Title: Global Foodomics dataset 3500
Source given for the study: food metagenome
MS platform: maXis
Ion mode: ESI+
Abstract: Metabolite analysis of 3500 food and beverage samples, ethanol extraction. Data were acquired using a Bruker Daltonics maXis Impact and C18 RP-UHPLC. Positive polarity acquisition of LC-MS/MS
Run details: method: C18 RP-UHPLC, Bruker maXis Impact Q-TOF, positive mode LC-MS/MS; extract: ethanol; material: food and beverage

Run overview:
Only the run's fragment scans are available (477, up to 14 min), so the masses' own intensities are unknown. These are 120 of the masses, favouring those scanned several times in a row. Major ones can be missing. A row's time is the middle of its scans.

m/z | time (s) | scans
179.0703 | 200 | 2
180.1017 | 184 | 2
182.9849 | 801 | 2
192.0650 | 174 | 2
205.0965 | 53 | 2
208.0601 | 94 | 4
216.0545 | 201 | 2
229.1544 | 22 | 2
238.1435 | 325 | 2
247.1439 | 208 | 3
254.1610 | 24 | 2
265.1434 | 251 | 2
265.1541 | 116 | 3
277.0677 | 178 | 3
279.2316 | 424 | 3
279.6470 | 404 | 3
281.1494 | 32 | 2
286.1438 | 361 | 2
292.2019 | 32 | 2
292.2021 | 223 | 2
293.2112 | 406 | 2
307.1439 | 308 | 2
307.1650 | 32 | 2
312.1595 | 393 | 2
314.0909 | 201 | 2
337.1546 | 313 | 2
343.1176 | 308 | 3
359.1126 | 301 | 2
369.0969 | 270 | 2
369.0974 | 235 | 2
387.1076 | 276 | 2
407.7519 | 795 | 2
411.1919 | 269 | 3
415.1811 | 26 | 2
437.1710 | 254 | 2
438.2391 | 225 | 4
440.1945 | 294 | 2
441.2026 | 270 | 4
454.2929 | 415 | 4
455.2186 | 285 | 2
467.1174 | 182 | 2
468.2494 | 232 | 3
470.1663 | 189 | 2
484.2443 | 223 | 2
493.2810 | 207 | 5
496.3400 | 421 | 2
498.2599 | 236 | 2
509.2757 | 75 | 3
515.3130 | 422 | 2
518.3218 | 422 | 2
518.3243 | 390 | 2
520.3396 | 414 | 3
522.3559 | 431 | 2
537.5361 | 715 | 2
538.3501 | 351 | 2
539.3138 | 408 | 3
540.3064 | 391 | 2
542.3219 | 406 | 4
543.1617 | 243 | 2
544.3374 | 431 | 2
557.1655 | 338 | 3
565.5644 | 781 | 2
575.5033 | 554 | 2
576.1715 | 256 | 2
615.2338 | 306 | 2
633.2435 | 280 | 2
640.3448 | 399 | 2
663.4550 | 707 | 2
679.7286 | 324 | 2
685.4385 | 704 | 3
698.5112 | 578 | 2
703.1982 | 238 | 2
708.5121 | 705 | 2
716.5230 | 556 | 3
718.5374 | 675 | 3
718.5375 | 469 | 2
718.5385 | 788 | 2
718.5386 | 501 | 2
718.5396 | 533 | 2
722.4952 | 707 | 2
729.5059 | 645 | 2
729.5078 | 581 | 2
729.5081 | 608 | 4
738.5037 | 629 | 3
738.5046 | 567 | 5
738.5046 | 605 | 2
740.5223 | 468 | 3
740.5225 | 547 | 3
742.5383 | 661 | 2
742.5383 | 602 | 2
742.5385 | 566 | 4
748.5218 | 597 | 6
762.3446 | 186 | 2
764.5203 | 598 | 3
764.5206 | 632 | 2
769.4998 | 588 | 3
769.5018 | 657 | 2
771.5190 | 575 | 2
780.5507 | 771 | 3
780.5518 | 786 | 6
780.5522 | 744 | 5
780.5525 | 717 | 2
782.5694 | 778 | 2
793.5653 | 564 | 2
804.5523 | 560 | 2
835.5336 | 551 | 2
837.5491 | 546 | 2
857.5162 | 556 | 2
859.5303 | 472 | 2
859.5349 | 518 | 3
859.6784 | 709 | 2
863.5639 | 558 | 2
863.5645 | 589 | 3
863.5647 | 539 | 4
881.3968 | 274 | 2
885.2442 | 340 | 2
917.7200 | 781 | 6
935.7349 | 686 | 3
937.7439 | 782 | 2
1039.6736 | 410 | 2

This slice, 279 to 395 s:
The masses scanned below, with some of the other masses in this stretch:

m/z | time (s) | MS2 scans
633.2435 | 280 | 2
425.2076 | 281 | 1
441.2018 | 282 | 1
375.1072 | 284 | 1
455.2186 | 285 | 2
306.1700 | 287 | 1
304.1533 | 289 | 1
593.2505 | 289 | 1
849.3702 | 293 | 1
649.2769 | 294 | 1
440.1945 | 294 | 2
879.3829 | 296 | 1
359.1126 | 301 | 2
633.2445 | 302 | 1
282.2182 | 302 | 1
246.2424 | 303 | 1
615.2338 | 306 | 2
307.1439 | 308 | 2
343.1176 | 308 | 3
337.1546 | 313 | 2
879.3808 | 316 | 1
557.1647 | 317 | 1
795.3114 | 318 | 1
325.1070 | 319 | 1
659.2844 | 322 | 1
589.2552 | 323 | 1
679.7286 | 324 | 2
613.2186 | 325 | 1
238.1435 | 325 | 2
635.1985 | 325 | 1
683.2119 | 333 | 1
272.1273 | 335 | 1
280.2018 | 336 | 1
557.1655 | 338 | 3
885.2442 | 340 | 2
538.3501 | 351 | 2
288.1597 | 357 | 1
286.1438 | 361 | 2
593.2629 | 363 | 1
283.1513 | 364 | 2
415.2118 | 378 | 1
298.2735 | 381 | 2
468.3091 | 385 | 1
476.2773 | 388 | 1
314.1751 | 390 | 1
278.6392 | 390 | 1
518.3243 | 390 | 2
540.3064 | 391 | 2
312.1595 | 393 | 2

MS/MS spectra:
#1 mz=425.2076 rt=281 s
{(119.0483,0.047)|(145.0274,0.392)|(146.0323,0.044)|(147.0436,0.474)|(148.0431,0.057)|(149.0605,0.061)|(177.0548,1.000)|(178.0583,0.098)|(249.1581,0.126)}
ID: Ion C24H29N2O5+, likely [M+H]+ of C24H28N2O5; structure open. Estimated probability 0.97.
Structure candidates for C24H28N2O5 [M+H]+, most likely first: COc1cc(C=CC(=O)NCCCCCNC(=O)C=Cc2ccc(O)cc2)ccc1O (in silico) 22%; not listed 78%
Peak assignments: 249.1581 C14H21N2O2+; 177.0548 C10H9O3+; 149.0605 C9H9O2+; 147.0436 C9H7O2+; 145.0274 C9H5O2+; 119.0483 C8H7O+

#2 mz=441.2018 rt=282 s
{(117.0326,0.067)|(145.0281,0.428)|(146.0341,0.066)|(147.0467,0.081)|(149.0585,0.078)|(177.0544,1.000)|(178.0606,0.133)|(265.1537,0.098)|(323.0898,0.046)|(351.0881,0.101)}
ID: [M+H]+ of C24H28N2O6. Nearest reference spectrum Diferuloyl putrescine, COc1cc(C=CC(=O)NCCCCNC(=O)C=Cc2ccc(O)c(OC)c2)ccc1O; the fit is partial, so an isomer is as likely.
Peak assignments: 265.1537 C14H21N2O3+; 177.0544 C10H9O3+; 149.0585 C9H9O2+; 145.0281 C9H5O2+; 117.0326 C8H5O+

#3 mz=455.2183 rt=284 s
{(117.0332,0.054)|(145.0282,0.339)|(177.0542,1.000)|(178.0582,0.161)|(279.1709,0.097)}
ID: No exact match. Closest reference: Diferuloyl putrescine, COc1cc(C=CC(=O)NCCCCNC(=O)C=Cc2ccc(O)c(OC)c2)ccc1O ([M+H]+ 441.2020), shifted by +14.0157 (+CH2). Formula C25H30N2O6, [M+H]+. Most simply one more CH2 (methylated form or homolog), position undetermined. The formula is firmer than the structure.
Peak assignments: 279.1709 C15H23N2O3+; 177.0542 C10H9O3+; 145.0282 C9H5O2+; 117.0332 C8H5O+

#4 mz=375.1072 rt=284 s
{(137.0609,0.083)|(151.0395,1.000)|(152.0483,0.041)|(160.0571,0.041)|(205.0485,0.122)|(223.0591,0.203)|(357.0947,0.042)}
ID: Ion C19H19O8+, likely [M+H]+ of C19H18O8; structure open. Estimated probability 0.85.
Peak assignments: 357.0947 C19H17O7+; 223.0591 C11H11O5+; 205.0485 C11H9O4+; 151.0395 C8H7O3+

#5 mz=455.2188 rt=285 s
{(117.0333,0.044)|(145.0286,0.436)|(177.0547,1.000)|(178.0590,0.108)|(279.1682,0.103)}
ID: Ion C25H31N2O6+, likely [M+H]+ of C25H30N2O6; structure open. Estimated probability 0.99.
Structure candidates for C25H30N2O6 [M+H]+, most likely first: COc1cc(C=CC(=O)NCCCCCNC(=O)C=Cc2ccc(O)c(OC)c2)ccc1O (in silico) 21%; not listed 79%
Peak assignments: 279.1682 C15H23N2O3+; 177.0547 C10H9O3+; 145.0286 C9H5O2+; 117.0333 C8H5O+

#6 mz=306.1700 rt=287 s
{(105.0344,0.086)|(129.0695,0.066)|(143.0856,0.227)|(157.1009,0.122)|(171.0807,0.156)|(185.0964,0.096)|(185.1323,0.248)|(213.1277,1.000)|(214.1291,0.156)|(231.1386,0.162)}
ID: Composition C17H24NO4+; not identified further. Estimated probability 0.98.
Peak assignments: 231.1386 C15H19O2+; 213.1277 C15H17O+; 185.1323 C14H17+; 185.0964 C13H13O+; 171.0807 C12H11O+; 157.1009 C12H13+; 143.0856 C11H11+; 129.0695 C10H9+; 105.0344 C7H5O+

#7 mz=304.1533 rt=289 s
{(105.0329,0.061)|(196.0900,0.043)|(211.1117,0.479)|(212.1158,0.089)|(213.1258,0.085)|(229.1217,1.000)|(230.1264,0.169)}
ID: Ion formula probably C17H22NO4+. This scan alone may not settle the call. Estimated probability 0.56.
Peak assignments: 229.1217 C15H17O2+; 213.1258 C15H17O+; 211.1117 C15H15O+; 105.0329 C7H5O+

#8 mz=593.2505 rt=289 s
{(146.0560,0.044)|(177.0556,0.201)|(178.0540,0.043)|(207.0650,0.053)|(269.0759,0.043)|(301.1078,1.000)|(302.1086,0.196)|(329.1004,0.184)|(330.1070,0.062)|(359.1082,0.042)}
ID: Ion C32H37N2O9+, likely [M+H]+ of C32H36N2O9; structure open. Estimated probability 0.95.
Structure candidates for C32H36N2O9 [M+H]+, most likely first: COc1cc(C=CC(=O)NCCCCNC(=O)C(=Cc2ccc(O)c(OC)c2)c2cc(OC)c(O)c(OC)c2)ccc1O (in silico) 20%; not listed 80%
Peak assignments: 359.1082 C14H19N2O9+; 329.1004 C18H17O6+; 301.1078 C17H17O5+; 269.0759 C11H13N2O6+; 207.0650 C11H11O4+; 177.0556 C10H9O3+

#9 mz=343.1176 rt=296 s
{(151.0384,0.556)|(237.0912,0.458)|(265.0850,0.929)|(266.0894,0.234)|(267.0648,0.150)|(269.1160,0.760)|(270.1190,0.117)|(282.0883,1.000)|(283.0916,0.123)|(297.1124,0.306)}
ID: Ion C19H19O6+, likely [M+H]+ of C19H18O6; structure open. Estimated probability 0.99.
Structure candidates for C19H18O6 [M+H]+, most likely first: COc1cc(-c2oc3c(OC)cc(C)cc3c2CC(=O)O)ccc1O (in silico) 14%; not listed 86%
Peak assignments: 297.1124 C18H17O4+; 282.0883 C17H14O4+•; 269.1160 C17H17O3+; 267.0648 C16H11O4+; 265.0850 C17H13O3+; 237.0912 C16H13O2+; 151.0384 C8H7O3+

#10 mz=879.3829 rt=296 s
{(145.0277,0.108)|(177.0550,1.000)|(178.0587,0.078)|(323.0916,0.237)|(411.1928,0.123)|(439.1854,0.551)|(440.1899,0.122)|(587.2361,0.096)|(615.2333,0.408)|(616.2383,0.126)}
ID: Ion C48H55N4O12+, likely [M+H]+ of C48H54N4O12; structure open. Estimated probability 0.73.
Peak assignments: 439.1854 C24H27N2O6+; 177.0550 C10H9O3+; 145.0277 C9H5O2+

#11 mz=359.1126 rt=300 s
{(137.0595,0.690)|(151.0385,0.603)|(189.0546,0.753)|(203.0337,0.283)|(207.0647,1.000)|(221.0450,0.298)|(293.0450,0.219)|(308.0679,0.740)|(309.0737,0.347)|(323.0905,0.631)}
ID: Ion C19H19O7+, likely [M+H]+ of C19H18O7; structure open. Estimated probability 0.98.
Structure candidates for C19H18O7 [M+H]+, most likely first: COc1cc(CC(=O)c2cc(C=CC(=O)O)cc(OC)c2O)ccc1O 13%; not listed 87%
Peak assignments: 323.0905 C19H15O5+; 308.0679 C18H12O5+•; 293.0450 C17H9O5+; 221.0450 C11H9O5+; 207.0647 C11H11O4+; 203.0337 C11H7O4+; 189.0546 C11H9O3+; 151.0385 C8H7O3+; 137.0595 C8H9O2+

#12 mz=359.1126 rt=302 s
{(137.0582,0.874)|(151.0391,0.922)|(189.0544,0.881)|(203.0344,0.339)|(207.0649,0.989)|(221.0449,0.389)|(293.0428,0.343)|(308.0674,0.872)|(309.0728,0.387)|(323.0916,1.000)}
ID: Ion C19H19O7+, likely [M+H]+ of C19H18O7; structure open. Estimated probability 0.98.
Structure candidates for C19H18O7 [M+H]+, most likely first: COc1cc(CC(=O)c2cc(C=CC(=O)O)cc(OC)c2O)ccc1O 13%; not listed 87%
Peak assignments: 323.0916 C19H15O5+; 308.0674 C18H12O5+•; 293.0428 C17H9O5+; 221.0449 C11H9O5+; 207.0649 C11H11O4+; 203.0344 C11H7O4+; 189.0544 C11H9O3+; 151.0391 C8H7O3+

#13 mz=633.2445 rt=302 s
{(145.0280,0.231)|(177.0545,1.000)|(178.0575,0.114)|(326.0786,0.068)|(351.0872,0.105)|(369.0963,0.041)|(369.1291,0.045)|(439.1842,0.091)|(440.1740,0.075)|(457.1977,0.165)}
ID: Ion formula probably C34H37N2O10+. Another ion of the same compound would help confirm this. Estimated probability 0.64.
Peak assignments: 439.1842 C24H27N2O6+; 369.1291 C16H21N2O8+; 369.0963 C20H17O7+; 351.0872 C20H15O6+; 177.0545 C10H9O3+; 145.0280 C9H5O2+

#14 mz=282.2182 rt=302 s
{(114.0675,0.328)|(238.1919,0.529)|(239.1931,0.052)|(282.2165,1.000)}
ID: Ion formula probably C15H28N3O2+. This scan alone may not settle the call. Estimated probability 0.81.
Peak assignments: 282.2165 C15H28N3O2+ (precursor); 238.1919 C13H24N3O+

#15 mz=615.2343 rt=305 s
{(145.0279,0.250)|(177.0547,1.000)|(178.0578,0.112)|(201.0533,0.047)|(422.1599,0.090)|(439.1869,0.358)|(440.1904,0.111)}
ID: Ion formula probably C34H35N2O9+. Estimated probability 0.78.
Peak assignments: 422.1599 C24H24NO6+; 201.0533 C12H9O3+; 177.0547 C10H9O3+; 145.0279 C9H5O2+

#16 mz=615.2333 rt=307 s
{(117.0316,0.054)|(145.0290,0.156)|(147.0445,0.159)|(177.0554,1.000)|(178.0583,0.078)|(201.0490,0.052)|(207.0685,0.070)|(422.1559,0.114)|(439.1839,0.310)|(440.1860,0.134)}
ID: Ion formula probably C34H35N2O9+. Estimated probability 0.66.
Peak assignments: 439.1839 C24H27N2O6+; 201.0490 C7H9N2O5+; 177.0554 C10H9O3+; 147.0445 C9H7O2+; 145.0290 C9H5O2+

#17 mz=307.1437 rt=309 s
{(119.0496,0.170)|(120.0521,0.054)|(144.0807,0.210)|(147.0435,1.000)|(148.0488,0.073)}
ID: [M+H]+ of C19H18N2O2; best candidate, uncertain: O=C(C=Cc1ccc(O)cc1)NCCc1c[nH]c2ccccc12. Estimated probability 0.57.
Structure candidates for C19H18N2O2 [M+H]+, most likely first: O=C(C=Cc1ccc(O)cc1)NCCc1c[nH]c2ccccc12 57%; O=C(C=Cc1ccc(O)cc1)NCCc1cc2ccccc2[nH]1 3%; not listed 40%
Peak assignments: 147.0435 C9H7O2+; 144.0807 C10H10N+; 119.0496 C8H7O+

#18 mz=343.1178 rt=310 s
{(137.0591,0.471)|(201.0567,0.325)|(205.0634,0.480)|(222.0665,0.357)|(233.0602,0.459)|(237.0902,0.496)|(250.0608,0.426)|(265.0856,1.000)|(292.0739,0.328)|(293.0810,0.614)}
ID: Ion C19H19O6+, likely [M+H]+ of C19H18O6; structure open. Estimated probability 0.97.
Structure candidates for C19H18O6 [M+H]+, most likely first: Decarboxylated 8,5'-diferulic acid, COc1cc(C=Cc2cc(C=CC(=O)O)cc(OC)c2O)ccc1O 14%; COc1cc(C=Cc2cc(O)c(OC)cc2C=CC(=O)O)ccc1O 8%; not listed 78%
Peak assignments: 293.0810 C18H13O4+; 292.0739 C18H12O4+•; 265.0856 C17H13O3+; 250.0608 C16H10O3+•; 237.0902 C16H13O2+; 233.0602 C16H9O2+; 222.0665 C15H10O2+•; 205.0634 C15H9O+; 137.0591 C8H9O2+

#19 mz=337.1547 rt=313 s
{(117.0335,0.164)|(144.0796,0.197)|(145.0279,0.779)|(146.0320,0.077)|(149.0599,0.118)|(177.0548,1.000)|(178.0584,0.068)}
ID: [M+H]+ of C20H20N2O3, probably COc1cc(C=CC(=O)NCCc2c[nH]c3ccccc23)ccc1O. Estimated probability 0.75.
Structure candidates for C20H20N2O3 [M+H]+, most likely first: COc1cc(C=CC(=O)NCCc2c[nH]c3ccccc23)ccc1O 75%; not listed 25%
Peak assignments: 177.0548 C10H9O3+ feruloyl acylium; 149.0599 C9H9O2+; 145.0279 C9H5O2+; 144.0796 C10H10N+; 117.0335 C8H5O+

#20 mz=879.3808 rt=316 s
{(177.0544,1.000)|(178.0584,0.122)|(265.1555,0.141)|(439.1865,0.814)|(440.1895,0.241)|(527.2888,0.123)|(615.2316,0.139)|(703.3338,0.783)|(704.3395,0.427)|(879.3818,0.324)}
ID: Ion formula probably C48H55N4O12+. Estimated probability 0.63.
Peak assignments: 879.3818 C48H55N4O12+ (precursor); 265.1555 C14H21N2O3+; 177.0544 C10H9O3+

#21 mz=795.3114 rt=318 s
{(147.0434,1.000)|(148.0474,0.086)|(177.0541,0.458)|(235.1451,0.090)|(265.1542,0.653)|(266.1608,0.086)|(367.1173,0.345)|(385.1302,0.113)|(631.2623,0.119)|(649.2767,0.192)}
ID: Ion formula probably C44H47N2O12+. Estimated probability 0.70.
Peak assignments: 367.1173 C21H19O6+; 266.1608 C11H24NO6+; 265.1542 C14H21N2O3+; 235.1451 C13H19N2O2+; 177.0541 C10H9O3+; 147.0434 C9H7O2+

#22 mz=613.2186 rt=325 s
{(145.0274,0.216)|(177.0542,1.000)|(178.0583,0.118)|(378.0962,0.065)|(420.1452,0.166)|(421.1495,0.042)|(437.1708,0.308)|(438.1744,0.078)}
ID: Ion formula probably C34H33N2O9+. Estimated probability 0.63.
Peak assignments: 420.1452 C24H22NO6+; 378.0962 C21H16NO6+; 177.0542 C10H9O3+; 145.0274 C9H5O2+

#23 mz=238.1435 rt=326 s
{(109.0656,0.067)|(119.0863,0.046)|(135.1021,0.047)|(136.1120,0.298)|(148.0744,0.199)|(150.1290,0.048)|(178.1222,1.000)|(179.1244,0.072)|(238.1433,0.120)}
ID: Ion C13H20NO3+, likely [M+H]+ of C13H19NO3; structure open. Estimated probability 0.86.
Peak assignments: 238.1433 C13H20NO3+ (precursor); 178.1222 C11H16NO+; 148.0744 C9H10NO+; 136.1120 C9H14N+; 135.1021 C6H15O3+; 119.0863 C9H11+; 109.0656 C7H9O+

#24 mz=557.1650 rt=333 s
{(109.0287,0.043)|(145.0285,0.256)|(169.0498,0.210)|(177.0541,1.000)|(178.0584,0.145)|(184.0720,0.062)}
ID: Composition C28H29O12+; not identified further. Estimated probability 0.91.
Peak assignments: 177.0541 C10H9O3+; 169.0498 C8H9O4+; 145.0285 C9H5O2+; 109.0287 C6H5O2+

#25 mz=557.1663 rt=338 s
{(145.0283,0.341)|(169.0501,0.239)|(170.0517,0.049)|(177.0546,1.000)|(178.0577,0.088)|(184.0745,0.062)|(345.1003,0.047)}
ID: Composition C28H29O12+; not identified further. Estimated probability 0.91.
Peak assignments: 177.0546 C10H9O3+; 169.0501 C8H9O4+; 145.0283 C9H5O2+

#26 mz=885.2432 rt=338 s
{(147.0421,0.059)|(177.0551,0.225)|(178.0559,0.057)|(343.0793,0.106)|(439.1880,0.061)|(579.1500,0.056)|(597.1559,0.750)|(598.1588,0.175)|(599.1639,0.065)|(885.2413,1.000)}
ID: Tentatively COc1cc(C=CC(=O)OCC2OC(COC(C)=O)(OC3OC(COC(C)=O)C(OC(C)=O)C(O)C3OC(C)=O)C(OC(=O)C=Cc3ccc(O)c(OC)c3)C2O)ccc1O or a related isomer (C40H46O21, [M+Na]+). Estimated probability 0.65.
Peak assignments: 885.2413 C40H46NaO21+ (precursor); 177.0551 C10H9O3+; 147.0421 C7H8NaO2+

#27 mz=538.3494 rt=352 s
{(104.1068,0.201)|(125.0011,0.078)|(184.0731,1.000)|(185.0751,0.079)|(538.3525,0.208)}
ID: Ion C26H53NO8P+, likely [M+H]+ of C26H52NO8P; structure open. Estimated probability 0.98.
Peak assignments: 538.3525 C26H53NO8P+ (precursor); 184.0731 C5H15NO4P+; 104.1068 C5H14NO+

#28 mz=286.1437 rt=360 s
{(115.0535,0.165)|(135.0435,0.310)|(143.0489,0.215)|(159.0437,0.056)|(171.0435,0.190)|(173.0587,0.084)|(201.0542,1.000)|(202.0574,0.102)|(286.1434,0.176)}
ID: [M+H]+ of Piperine (C17H19NO3); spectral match. O=C(C=CC=Cc1ccc2c(c1)OCO2)N1CCCCC1.
Peak assignments: 286.1434 C17H20NO3+ (precursor); 201.0542 C12H9O3+; 173.0587 C11H9O2+; 171.0435 C11H7O2+; 159.0437 C10H7O2+; 143.0489 C10H7O+; 135.0435 C8H7O2+; 115.0535 C9H7+

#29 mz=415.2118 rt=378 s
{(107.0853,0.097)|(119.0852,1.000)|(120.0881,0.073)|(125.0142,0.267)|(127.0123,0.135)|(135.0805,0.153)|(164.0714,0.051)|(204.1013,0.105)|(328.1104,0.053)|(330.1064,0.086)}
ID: Ion C24H31O6+, likely [M+H]+ of C24H30O6; structure open. Estimated probability 0.77.
Peak assignments: 135.0805 C9H11O+; 119.0852 C9H11+; 107.0853 C8H11+

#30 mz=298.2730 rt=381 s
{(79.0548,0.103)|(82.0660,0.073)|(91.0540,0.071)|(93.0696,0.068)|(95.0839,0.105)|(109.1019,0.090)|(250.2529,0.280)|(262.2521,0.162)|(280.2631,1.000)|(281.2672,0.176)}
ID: A weak lead: SPB 18:2;O2, C18H35NO2, [M+H]+. Estimated probability 0.60.
Peak assignments: 280.2631 C18H34NO+; 262.2521 C18H32N+; 250.2529 C17H32N+; 109.1019 C8H13+; 93.0696 C7H9+; 91.0540 C7H7+; 82.0660 C5H8N+; 79.0548 C6H7+

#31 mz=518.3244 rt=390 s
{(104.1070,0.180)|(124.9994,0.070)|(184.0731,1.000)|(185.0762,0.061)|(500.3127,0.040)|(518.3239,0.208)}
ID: Lipid: LPC 18:3 (C26H48NO7P, [M+H]+).
Peak assignments: 518.3239 C26H49NO7P+ (precursor); 500.3127 C26H47NO6P+; 184.0731 C5H15NO4P+; 124.9994 C2H6O4P+; 104.1070 C5H14NO+

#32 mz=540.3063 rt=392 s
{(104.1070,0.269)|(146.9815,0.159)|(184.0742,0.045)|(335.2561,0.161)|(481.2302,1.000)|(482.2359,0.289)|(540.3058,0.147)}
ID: Appears at about the same time as scan 31, and together they fit one molecule, C26H48NO7P, as [M+H]+ there and [M+Na]+ here. So this ion is probably C26H48NNaO7P+.
Peak assignments: 540.3058 C26H48NNaO7P+ (precursor); 481.2302 C23H39NaO7P+; 146.9815 C2H5NaO4P+; 104.1070 C5H14NO+

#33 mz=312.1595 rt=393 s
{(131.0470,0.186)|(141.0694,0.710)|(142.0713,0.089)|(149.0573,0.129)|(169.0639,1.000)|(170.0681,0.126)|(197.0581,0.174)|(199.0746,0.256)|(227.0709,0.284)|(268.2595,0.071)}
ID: Composition C19H22NO3+; not identified further. Estimated probability 1.00. Class: Benzodioxoles.
Peak assignments: 227.0709 C14H11O3+; 199.0746 C13H11O2+; 197.0581 C13H9O2+; 169.0639 C12H9O+; 141.0694 C11H9+

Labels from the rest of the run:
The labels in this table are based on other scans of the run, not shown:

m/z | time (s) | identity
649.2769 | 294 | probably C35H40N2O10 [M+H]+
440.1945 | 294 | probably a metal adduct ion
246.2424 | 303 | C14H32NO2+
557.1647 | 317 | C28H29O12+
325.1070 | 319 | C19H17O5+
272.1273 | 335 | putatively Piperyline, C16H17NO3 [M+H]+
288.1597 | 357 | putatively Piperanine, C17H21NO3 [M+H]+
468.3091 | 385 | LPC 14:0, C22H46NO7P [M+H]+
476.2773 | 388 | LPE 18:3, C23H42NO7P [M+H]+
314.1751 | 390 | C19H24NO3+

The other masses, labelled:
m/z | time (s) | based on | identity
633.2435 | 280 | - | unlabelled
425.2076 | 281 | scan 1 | probably C24H28N2O5 [M+H]+
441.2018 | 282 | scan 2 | tentatively Diferuloyl putrescine or an isomer, C24H28N2O6 [M+H]+
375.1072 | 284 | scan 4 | probably C19H18O8 [M+H]+
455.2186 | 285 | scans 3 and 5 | probably C25H30N2O6 [M+H]+
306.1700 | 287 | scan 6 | C17H24NO4+
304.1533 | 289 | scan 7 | tentatively C17H22NO4+
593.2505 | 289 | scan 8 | probably C32H36N2O9 [M+H]+
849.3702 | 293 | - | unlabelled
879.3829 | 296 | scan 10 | probably C48H54N4O12 [M+H]+
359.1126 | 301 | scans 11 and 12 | probably C19H18O7 [M+H]+
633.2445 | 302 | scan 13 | tentatively C34H37N2O10+
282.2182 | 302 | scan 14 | tentatively C15H28N3O2+
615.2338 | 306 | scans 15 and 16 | tentatively C34H35N2O9+
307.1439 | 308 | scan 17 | tentatively O=C(C=Cc1ccc(O)cc1)NCCc1c[nH]c2ccccc12, C19H18N2O2 [M+H]+
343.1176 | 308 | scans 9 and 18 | probably C19H18O6 [M+H]+
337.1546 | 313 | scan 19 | likely COc1cc(C=CC(=O)NCCc2c[nH]c3ccccc23)ccc1O, C20H20N2O3 [M+H]+
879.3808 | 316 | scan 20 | tentatively C48H55N4O12+
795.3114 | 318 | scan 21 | tentatively C44H47N2O12+
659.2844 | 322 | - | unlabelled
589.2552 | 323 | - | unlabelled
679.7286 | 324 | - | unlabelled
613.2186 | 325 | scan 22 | tentatively C34H33N2O9+
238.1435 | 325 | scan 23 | probably C13H19NO3 [M+H]+
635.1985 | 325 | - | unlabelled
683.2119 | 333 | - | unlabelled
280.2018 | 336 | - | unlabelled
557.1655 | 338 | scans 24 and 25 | C28H29O12+
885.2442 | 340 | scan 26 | tentatively COc1cc(C=CC(=O)OCC2OC(COC(C)=O)(OC3OC(COC(C)=O)C(OC(C)=O)C(O)C3OC(C)=O)C(OC(=O)C=Cc3ccc(O)c(OC)c3)C2O)ccc1O or an isomer, C40H46O21 [M+Na]+
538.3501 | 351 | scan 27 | probably C26H52NO8P [M+H]+
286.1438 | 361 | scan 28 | putatively Piperine, C17H19NO3 [M+H]+
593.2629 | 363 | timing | probably [2M+Na]+ of the molecule that gives 286.1438 (putatively Piperine)
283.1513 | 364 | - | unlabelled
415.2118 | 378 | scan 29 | probably C24H30O6 [M+H]+
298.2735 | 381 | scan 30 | tentatively SPB 18:2;O2, C18H35NO2 [M+H]+
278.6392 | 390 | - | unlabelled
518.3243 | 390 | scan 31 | LPC 18:3, C26H48NO7P [M+H]+
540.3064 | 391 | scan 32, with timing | probably [M+Na]+ of the molecule that gives 518.3243 (LPC 18:3)
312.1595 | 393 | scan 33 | C19H22NO3+

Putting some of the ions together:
- At 361 s, 2 masses probably come from one molecule, putatively Piperine (C17H19NO3): 286.1438 [M+H]+ and 593.2629 [2M+Na]+.
- At 390 s, 2 masses probably come from one molecule, LPC 18:3 (C26H48NO7P): 518.3243 [M+H]+ and 540.3064 [M+Na]+.